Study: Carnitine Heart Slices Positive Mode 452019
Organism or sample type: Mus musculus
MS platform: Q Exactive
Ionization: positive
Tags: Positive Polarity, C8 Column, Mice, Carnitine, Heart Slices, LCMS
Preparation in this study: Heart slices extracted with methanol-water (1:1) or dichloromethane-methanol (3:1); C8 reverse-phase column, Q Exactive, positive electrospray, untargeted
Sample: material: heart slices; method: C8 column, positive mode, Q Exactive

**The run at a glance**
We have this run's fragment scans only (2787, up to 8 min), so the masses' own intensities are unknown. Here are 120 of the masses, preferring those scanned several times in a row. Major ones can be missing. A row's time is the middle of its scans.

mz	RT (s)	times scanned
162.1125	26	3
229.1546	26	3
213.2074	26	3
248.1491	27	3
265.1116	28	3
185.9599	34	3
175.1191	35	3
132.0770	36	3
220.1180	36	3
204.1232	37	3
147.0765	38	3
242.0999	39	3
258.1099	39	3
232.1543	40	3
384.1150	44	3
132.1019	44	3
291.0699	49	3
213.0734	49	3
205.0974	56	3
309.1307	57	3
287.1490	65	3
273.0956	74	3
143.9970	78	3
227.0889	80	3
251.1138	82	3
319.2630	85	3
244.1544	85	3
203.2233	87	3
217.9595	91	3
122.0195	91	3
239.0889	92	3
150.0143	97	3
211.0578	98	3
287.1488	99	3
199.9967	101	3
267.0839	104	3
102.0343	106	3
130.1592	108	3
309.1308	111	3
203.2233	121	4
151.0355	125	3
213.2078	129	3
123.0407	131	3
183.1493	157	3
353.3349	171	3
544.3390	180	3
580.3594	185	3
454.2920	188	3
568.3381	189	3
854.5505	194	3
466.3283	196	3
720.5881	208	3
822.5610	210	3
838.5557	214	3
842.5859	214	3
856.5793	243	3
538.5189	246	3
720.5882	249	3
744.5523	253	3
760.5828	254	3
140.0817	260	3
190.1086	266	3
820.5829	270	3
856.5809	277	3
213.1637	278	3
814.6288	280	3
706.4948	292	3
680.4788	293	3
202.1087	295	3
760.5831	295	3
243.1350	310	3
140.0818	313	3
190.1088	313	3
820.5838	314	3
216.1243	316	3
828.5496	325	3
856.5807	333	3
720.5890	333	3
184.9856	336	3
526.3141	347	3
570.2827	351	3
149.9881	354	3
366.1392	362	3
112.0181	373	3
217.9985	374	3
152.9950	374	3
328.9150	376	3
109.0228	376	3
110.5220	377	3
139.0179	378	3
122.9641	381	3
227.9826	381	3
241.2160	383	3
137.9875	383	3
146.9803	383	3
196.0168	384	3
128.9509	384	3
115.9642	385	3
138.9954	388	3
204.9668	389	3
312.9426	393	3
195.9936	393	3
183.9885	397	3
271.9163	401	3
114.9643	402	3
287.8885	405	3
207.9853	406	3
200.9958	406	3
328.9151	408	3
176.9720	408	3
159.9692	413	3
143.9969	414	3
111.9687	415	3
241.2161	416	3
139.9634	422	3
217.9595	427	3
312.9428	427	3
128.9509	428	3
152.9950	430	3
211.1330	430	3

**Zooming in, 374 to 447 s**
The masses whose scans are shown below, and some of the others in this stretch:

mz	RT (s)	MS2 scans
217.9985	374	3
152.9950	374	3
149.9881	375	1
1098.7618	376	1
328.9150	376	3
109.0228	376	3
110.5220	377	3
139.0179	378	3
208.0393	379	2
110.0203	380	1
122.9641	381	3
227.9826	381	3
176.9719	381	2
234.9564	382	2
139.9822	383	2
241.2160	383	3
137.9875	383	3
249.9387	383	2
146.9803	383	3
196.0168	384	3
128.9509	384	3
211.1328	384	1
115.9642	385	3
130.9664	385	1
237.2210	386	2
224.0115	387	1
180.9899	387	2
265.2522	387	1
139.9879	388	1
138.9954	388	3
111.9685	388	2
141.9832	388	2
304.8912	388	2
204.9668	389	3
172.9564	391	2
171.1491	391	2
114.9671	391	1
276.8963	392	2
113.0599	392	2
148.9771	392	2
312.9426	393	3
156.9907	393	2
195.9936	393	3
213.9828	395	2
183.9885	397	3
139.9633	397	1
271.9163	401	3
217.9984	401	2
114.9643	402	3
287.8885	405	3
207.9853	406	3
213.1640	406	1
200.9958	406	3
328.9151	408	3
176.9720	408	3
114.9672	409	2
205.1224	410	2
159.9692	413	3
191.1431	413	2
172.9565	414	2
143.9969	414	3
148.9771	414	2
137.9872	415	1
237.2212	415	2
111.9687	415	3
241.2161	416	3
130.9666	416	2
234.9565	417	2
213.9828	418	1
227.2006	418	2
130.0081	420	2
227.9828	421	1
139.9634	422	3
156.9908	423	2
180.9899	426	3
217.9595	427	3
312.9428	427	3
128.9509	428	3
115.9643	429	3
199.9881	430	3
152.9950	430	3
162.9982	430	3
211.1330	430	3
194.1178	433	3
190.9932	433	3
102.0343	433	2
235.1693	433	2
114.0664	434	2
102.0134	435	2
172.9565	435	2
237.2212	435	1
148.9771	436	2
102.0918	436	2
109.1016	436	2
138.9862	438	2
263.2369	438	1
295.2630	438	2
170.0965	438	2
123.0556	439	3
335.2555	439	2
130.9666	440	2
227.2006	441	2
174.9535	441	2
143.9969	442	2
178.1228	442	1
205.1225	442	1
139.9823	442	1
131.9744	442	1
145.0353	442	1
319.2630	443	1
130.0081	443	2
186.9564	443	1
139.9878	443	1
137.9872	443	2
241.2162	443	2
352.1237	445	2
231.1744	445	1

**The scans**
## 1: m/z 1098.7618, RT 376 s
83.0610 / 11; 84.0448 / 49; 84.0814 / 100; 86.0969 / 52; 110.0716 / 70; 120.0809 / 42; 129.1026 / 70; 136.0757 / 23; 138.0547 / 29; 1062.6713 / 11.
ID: Fragments with one fitting formula: 129.1026 C6H13N2O+, 120.0809 C8H10N+, 110.0716 C5H8N3+, 86.0969 C5H12N+, 84.0814 C5H10N+, 84.0448 C4H6NO+, 83.0610 C4H7N2+.

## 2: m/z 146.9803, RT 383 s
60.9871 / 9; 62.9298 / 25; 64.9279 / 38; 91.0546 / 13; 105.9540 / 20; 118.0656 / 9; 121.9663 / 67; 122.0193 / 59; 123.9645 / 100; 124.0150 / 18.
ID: Likely inorganic or metal-containing ion. This scan alone may not settle the call. Confidence 0.78.

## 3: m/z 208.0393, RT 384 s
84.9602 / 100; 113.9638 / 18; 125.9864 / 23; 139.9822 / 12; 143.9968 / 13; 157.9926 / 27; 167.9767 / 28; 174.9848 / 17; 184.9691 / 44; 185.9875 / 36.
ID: Likely inorganic or metal-containing ion. This scan alone may not settle the call. Confidence 0.78.

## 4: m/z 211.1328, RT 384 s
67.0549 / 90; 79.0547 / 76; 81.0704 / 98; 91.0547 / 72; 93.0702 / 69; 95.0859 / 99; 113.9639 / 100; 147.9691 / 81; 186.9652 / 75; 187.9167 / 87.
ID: C12H19O3+; most likely C12H18O3 as [M+H]+. No structure assigned. Confidence 0.75.
Peak formulas, by exact mass: 67.0549: C5H7+ loss of C7H12O3; 79.0547: C6H7+ loss of C6H12O3; 81.0704: C6H9+ loss of C6H10O3; 91.0547: C7H7+ loss of C5H12O3; 93.0702: C7H9+ loss of C5H10O3; 95.0859: C7H11+ loss of C5H8O3

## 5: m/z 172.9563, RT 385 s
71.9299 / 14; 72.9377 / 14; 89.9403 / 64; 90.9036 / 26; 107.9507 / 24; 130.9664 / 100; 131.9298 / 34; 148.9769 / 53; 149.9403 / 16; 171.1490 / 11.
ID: Likely inorganic or metal-containing ion. Confidence 0.80.

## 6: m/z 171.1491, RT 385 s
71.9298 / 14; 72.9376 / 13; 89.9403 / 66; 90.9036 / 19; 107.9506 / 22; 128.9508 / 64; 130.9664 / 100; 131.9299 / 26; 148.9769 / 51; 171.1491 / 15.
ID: Ion formula probably C9H19N2O+. The call may need more than this one scan. Some main peaks are unassigned, so the spectrum may be mixed.

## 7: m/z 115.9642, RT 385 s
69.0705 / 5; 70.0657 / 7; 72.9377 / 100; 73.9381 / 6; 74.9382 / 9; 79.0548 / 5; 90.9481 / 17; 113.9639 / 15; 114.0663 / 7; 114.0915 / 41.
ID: No annotation.

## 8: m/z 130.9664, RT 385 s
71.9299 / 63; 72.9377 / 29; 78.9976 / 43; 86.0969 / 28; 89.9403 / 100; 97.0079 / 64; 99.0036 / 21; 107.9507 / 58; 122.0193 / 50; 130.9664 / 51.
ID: Reads as iron adduct ion (FeC2H5NO2+). Confidence 0.97.

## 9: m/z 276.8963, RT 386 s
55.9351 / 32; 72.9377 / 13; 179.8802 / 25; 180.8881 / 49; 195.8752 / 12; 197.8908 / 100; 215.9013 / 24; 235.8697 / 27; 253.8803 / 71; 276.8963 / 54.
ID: Likely inorganic or metal-containing ion. Confidence 0.80.

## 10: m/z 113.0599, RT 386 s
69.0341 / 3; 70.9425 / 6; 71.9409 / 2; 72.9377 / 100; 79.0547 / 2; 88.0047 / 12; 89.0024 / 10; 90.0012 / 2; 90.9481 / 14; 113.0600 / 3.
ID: Ion formula probably C6H9O2+. The call may need more than this one scan. Some main peaks are unassigned, so the spectrum may be mixed.

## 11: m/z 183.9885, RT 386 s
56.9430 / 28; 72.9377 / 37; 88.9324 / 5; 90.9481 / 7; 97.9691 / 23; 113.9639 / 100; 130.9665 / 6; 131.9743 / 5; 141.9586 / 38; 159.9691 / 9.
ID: Likely inorganic or metal-containing ion. Confidence 0.80.

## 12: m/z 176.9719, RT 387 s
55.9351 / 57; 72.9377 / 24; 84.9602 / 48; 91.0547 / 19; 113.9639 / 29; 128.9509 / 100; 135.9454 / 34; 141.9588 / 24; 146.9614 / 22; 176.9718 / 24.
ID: Likely inorganic or metal-containing ion. Confidence 0.80.

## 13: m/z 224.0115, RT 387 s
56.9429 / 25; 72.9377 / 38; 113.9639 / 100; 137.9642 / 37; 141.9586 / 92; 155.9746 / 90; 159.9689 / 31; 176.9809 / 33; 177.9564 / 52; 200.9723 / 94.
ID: Likely inorganic or metal-containing ion. Confidence 0.80.

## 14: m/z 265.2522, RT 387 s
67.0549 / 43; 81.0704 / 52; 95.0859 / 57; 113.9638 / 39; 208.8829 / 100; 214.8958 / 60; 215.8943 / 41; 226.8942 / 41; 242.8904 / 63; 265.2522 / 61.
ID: Composition C18H33O+; not identified further. This scan alone may not settle the call. Some main peaks are unassigned, so the spectrum may be mixed.

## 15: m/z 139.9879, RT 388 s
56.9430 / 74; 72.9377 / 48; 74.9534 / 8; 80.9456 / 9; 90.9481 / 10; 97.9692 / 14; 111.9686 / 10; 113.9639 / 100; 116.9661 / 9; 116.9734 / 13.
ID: Likely inorganic or metal-containing ion. Confidence 0.80.

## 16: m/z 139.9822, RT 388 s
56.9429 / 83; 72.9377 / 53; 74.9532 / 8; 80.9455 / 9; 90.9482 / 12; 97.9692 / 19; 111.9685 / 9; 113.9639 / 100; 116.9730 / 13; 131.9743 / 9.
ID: Likely inorganic or metal-containing ion. Confidence 0.80.

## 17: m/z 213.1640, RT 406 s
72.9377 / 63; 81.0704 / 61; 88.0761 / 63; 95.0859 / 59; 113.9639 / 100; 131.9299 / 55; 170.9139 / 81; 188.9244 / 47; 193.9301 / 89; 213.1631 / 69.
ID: Fragments with one fitting formula: 95.0859 C7H11+, 81.0704 C6H9+.

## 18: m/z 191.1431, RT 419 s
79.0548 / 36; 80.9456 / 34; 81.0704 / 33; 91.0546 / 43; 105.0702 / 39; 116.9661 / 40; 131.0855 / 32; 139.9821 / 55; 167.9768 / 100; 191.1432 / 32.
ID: Ion formula probably C13H19O+. Confidence 0.80.
Peak formulas, by exact mass: 79.0548: C6H7+ loss of C7H12O; 81.0704: C6H9+ loss of C7H10O; 91.0546: C7H7+ loss of C6H12O; 105.0702: C8H9+ loss of C5H10O; 131.0855: C10H11+ loss of C3H8O; 191.1432: precursor

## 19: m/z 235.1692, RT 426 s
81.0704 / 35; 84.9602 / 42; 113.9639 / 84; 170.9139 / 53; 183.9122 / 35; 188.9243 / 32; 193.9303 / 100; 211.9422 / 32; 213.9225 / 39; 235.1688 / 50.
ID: Ion formula probably C15H23O2+. This scan alone may not settle the call. Some main peaks are unassigned, so the spectrum may be mixed.

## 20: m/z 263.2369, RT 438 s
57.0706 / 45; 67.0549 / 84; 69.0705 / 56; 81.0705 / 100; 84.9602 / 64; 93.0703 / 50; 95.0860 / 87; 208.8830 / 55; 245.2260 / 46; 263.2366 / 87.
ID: Composition C18H31O+; not identified further. Confidence 1.00.
Peak formulas, by exact mass: 57.0706: C4H9+; 67.0549: C5H7+ loss of C13H24O; 69.0705: C5H9+ loss of C13H22O; 81.0705: C6H9+ loss of C12H22O; 93.0703: C7H9+ loss of C11H22O; 95.0860: C7H11+ loss of C11H20O; 245.2260: C18H29+ loss of H2O; 263.2366: precursor

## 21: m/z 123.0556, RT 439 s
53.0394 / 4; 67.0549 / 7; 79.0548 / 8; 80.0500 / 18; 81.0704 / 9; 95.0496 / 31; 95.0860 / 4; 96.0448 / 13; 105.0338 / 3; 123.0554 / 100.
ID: Composition C6H7N2O+; not identified further.

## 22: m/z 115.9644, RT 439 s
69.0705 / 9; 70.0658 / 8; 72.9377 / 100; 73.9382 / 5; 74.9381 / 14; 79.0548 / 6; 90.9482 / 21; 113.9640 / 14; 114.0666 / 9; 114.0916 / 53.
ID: Unassigned.

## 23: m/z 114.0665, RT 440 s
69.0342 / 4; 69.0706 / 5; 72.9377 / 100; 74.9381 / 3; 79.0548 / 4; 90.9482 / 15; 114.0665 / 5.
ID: Ion formula probably C4H8N3O+. Some main peaks are unassigned, so the spectrum may be mixed.

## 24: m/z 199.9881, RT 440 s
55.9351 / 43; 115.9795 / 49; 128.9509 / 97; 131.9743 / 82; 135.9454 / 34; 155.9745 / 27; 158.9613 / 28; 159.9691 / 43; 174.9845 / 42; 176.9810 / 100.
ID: Likely inorganic or metal-containing ion. Confidence 0.80.

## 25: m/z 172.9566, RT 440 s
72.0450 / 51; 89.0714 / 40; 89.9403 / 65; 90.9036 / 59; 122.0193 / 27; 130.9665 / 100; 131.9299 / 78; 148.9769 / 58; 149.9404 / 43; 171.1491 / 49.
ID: Likely inorganic or metal-containing ion. Confidence 0.80.

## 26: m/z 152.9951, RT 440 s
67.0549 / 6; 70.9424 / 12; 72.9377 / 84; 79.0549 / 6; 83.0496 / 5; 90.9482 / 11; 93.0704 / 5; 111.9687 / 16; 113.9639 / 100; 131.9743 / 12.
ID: Likely inorganic or metal-containing ion. Confidence 0.80.

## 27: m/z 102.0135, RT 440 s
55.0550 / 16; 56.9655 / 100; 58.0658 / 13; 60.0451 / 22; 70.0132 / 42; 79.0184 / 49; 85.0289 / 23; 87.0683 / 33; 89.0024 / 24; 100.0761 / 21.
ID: Not annotated.

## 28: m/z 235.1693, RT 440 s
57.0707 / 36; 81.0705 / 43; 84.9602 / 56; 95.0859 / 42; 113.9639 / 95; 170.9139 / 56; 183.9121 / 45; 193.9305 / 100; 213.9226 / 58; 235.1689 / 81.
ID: Ion formula probably C15H23O2+. This scan alone may not settle the call. Some main peaks are unassigned, so the spectrum may be mixed.

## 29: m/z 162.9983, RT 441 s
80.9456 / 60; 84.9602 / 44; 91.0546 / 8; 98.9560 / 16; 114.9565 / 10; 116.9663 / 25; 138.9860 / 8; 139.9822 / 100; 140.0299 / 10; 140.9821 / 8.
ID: Likely inorganic or metal-containing ion. Confidence 0.80.

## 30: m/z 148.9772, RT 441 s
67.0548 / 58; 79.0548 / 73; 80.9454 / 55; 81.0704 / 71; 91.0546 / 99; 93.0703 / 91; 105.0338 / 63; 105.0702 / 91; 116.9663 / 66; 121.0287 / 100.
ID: No annotation.

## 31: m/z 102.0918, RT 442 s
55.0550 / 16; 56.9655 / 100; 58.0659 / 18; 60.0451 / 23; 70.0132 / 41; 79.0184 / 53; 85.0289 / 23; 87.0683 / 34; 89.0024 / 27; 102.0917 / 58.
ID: Ion formula probably C5H12NO+. Some main peaks are unassigned, so the spectrum may be mixed.

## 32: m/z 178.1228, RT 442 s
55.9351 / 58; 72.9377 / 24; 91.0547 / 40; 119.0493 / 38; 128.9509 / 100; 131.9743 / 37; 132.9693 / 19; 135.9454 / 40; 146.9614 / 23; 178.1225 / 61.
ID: Ion formula probably C11H16NO+. The call may need more than this one scan. Some main peaks are unassigned, so the spectrum may be mixed.

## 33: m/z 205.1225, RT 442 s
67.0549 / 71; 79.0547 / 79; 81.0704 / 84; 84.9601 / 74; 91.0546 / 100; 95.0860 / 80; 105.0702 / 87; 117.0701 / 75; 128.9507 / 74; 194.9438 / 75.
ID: Ion formula probably C13H17O2+. The call may need more than this one scan. Confidence 0.60.
Peak formulas, by exact mass: 67.0549: C5H7+ loss of C8H10O2; 79.0547: C6H7+ loss of C7H10O2; 81.0704: C6H9+ loss of C7H8O2; 91.0546: C7H7+ loss of C6H10O2; 95.0860: C7H11+ loss of C6H6O2; 105.0702: C8H9+ loss of C5H8O2; 117.0701: C9H9+ loss of C4H8O2

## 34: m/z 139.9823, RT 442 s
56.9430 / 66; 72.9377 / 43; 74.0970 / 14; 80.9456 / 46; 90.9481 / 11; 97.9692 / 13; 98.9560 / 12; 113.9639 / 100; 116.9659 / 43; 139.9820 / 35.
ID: Likely inorganic or metal-containing ion. Confidence 0.80.

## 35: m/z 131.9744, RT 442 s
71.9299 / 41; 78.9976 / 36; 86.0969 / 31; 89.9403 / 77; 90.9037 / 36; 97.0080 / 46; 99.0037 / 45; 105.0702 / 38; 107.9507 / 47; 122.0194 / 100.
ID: Likely inorganic or metal-containing ion. This scan alone may not settle the call. Confidence 0.78.

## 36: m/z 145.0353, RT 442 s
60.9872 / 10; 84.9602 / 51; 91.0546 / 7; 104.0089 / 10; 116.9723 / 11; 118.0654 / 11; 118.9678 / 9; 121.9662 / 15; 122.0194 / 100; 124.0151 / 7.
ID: Not annotated.

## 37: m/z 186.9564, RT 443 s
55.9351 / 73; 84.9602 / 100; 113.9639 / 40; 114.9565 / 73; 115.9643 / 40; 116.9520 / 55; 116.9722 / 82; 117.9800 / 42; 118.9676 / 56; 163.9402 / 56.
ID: Likely inorganic or metal-containing ion. Confidence 0.80.

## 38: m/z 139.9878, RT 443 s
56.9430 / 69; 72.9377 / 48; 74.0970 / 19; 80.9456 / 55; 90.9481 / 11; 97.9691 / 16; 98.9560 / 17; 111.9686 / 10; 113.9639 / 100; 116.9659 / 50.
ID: Likely inorganic or metal-containing ion. Confidence 0.80.

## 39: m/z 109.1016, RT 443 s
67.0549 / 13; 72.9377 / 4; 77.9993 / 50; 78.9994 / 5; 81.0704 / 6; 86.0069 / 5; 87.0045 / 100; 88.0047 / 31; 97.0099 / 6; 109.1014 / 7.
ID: Composition C8H13+; not identified further. Possibly formed in the source. Some main peaks are unassigned, so the spectrum may be mixed.

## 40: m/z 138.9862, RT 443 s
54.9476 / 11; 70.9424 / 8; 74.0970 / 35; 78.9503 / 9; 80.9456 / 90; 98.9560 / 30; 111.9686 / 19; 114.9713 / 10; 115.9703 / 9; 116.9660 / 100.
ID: Likely inorganic or metal-containing ion. Confidence 0.80.

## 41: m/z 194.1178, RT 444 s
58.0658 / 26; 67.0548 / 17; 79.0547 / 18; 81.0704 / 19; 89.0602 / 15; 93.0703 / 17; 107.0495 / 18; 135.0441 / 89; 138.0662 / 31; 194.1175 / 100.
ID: Ion formula probably C11H16NO2+. Confidence 0.80.
Peak formulas, by exact mass: 58.0658: C3H8N+ loss of C8H8O2; 67.0548: C5H7+ loss of C6H9NO2; 79.0547: C6H7+ loss of C5H9NO2; 81.0704: C6H9+ loss of C5H7NO2; 93.0703: C7H9+ loss of C4H7NO2; 107.0495: C7H7O+ loss of C4H9NO; 135.0441: C8H7O2+ loss of C3H9N; 194.1175: precursor

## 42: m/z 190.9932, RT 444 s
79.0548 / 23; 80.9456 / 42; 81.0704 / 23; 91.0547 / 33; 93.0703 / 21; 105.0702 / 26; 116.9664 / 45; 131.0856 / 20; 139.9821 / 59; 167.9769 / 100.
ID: Likely inorganic or metal-containing ion. This scan alone may not settle the call. Confidence 0.78.

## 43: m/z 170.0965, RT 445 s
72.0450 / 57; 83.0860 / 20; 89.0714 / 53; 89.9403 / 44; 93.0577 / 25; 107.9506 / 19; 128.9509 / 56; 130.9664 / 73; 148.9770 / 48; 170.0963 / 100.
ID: Ion formula probably C12H12N+. Some main peaks are unassigned, so the spectrum may be mixed.

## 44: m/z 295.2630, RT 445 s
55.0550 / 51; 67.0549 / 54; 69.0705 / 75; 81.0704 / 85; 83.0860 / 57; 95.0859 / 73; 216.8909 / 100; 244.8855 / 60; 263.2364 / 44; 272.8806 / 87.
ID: Composition C19H35O2+; not identified further. Confidence 0.99.
Peak formulas, by exact mass: 55.0550: C4H7+; 67.0549: C5H7+; 69.0705: C5H9+; 81.0704: C6H9+; 83.0860: C6H11+; 95.0859: C7H11+; 263.2364: C18H31O+ loss of CH4O

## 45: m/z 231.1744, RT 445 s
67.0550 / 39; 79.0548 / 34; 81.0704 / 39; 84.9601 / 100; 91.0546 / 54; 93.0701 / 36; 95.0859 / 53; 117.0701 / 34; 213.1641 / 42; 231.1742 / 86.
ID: Ion formula probably C16H23O+. The call may need more than this one scan. Confidence 0.81.
Peak formulas, by exact mass: 67.0550: C5H7+ loss of C11H16O; 79.0548: C6H7+ loss of C10H16O; 81.0704: C6H9+ loss of C10H14O; 91.0546: C7H7+ loss of C9H16O; 93.0701: C7H9+ loss of C9H14O; 95.0859: C7H11+ loss of C9H12O; 117.0701: C9H9+ loss of C7H14O; 213.1641: C16H21+ loss of H2O; 231.1742: precursor

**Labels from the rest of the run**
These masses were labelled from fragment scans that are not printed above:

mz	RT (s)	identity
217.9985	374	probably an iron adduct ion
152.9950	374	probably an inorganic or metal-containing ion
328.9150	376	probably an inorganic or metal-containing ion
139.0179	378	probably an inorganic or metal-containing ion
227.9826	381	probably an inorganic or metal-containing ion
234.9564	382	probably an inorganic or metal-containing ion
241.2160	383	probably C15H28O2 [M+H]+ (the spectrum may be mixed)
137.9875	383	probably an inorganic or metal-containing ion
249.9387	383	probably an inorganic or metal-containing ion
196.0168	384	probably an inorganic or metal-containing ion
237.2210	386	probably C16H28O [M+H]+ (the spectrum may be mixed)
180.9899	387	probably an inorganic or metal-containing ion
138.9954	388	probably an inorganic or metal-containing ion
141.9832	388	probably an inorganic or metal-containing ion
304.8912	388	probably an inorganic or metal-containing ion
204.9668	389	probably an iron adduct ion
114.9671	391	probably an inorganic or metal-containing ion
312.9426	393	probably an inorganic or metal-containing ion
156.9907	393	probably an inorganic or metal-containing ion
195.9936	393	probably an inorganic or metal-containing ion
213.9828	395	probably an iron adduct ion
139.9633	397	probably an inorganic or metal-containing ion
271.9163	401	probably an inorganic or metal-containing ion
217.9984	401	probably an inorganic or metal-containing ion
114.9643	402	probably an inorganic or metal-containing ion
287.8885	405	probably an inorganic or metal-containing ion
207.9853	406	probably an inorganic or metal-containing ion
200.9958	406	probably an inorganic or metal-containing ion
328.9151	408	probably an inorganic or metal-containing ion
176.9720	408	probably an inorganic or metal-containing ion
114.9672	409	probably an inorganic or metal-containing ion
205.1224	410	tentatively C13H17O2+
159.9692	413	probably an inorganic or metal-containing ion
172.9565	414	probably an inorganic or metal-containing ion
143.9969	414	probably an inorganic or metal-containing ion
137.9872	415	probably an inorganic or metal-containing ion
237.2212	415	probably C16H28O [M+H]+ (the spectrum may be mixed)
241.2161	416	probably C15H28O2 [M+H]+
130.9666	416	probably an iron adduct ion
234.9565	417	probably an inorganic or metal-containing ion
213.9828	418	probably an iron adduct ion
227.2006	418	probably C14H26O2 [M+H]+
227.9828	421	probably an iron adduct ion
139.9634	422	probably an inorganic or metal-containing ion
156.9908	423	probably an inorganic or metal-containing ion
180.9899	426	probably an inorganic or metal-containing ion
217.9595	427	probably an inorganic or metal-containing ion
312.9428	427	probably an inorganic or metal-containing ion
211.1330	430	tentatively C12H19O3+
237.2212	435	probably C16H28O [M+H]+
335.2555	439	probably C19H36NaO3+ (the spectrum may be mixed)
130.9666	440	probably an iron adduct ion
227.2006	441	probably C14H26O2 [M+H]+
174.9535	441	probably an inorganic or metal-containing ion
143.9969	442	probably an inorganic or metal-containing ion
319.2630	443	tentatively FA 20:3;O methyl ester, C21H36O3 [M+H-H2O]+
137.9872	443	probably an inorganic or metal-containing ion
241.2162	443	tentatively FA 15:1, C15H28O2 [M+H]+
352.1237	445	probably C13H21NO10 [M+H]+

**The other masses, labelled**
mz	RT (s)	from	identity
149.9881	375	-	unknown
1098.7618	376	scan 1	unknown
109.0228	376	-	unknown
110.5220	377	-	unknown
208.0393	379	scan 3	probably an inorganic or metal-containing ion
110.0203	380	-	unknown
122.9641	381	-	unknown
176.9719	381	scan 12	probably an inorganic or metal-containing ion
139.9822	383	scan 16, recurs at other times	probably an inorganic or metal-containing ion (perhaps background, or a peak's tail)
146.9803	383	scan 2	probably an inorganic or metal-containing ion
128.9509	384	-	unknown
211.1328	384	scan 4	probably C12H18O3 [M+H]+
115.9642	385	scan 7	unknown
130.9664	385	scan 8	probably an iron adduct ion
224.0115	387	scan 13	probably an inorganic or metal-containing ion
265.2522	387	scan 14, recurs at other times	probably C18H33O+ (the spectrum may be mixed) (perhaps background, or a peak's tail)
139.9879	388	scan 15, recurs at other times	probably an inorganic or metal-containing ion (perhaps background, or a peak's tail)
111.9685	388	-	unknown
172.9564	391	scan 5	probably an inorganic or metal-containing ion
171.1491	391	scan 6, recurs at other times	tentatively C9H19N2O+ (the spectrum may be mixed) (perhaps background, or a peak's tail)
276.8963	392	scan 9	probably an inorganic or metal-containing ion
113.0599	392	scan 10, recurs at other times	tentatively C6H9O2+ (the spectrum may be mixed) (perhaps background, or a peak's tail)
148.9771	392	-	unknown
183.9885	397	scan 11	probably an inorganic or metal-containing ion
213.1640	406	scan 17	unknown
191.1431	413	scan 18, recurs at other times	tentatively C13H19O+ (perhaps background, or a peak's tail)
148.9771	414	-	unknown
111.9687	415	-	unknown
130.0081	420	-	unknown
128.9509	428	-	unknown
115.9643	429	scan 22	unknown
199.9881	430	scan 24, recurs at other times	probably an inorganic or metal-containing ion (perhaps background, or a peak's tail)
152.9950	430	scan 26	probably an inorganic or metal-containing ion
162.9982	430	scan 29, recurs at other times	probably an inorganic or metal-containing ion (perhaps background, or a peak's tail)
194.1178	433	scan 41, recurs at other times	tentatively C11H16NO2+ (perhaps background, or a peak's tail)
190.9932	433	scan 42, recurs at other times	probably an inorganic or metal-containing ion (perhaps background, or a peak's tail)
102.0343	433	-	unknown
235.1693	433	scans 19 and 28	tentatively C15H23O2+ (the spectrum may be mixed)
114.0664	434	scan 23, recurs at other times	tentatively C4H8N3O+ (the spectrum may be mixed) (perhaps background, or a peak's tail)
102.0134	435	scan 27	unknown
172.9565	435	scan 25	probably an inorganic or metal-containing ion
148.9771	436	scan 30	unknown
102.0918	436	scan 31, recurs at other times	tentatively C5H12NO+ (the spectrum may be mixed) (perhaps background, or a peak's tail)
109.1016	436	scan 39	probably C8H13+ (the spectrum may be mixed)
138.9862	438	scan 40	probably an inorganic or metal-containing ion
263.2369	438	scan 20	C18H31O+
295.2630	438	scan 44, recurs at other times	C19H35O2+ (perhaps background, or a peak's tail)
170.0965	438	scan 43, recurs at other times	tentatively C12H12N+ (the spectrum may be mixed) (perhaps background, or a peak's tail)
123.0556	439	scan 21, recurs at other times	probably C6H7N2O+ (perhaps background, or a peak's tail)
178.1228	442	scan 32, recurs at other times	tentatively C11H16NO+ (the spectrum may be mixed) (perhaps background, or a peak's tail)
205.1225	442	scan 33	tentatively C13H17O2+
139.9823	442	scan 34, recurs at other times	probably an inorganic or metal-containing ion (perhaps background, or a peak's tail)
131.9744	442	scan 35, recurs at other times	probably an inorganic or metal-containing ion (perhaps background, or a peak's tail)
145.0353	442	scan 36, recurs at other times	unknown (perhaps background, or a peak's tail)
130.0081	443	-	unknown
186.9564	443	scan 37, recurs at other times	probably an inorganic or metal-containing ion (perhaps background, or a peak's tail)
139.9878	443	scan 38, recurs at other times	probably an inorganic or metal-containing ion (perhaps background, or a peak's tail)
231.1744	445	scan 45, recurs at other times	tentatively C16H23O+ (perhaps background, or a peak's tail)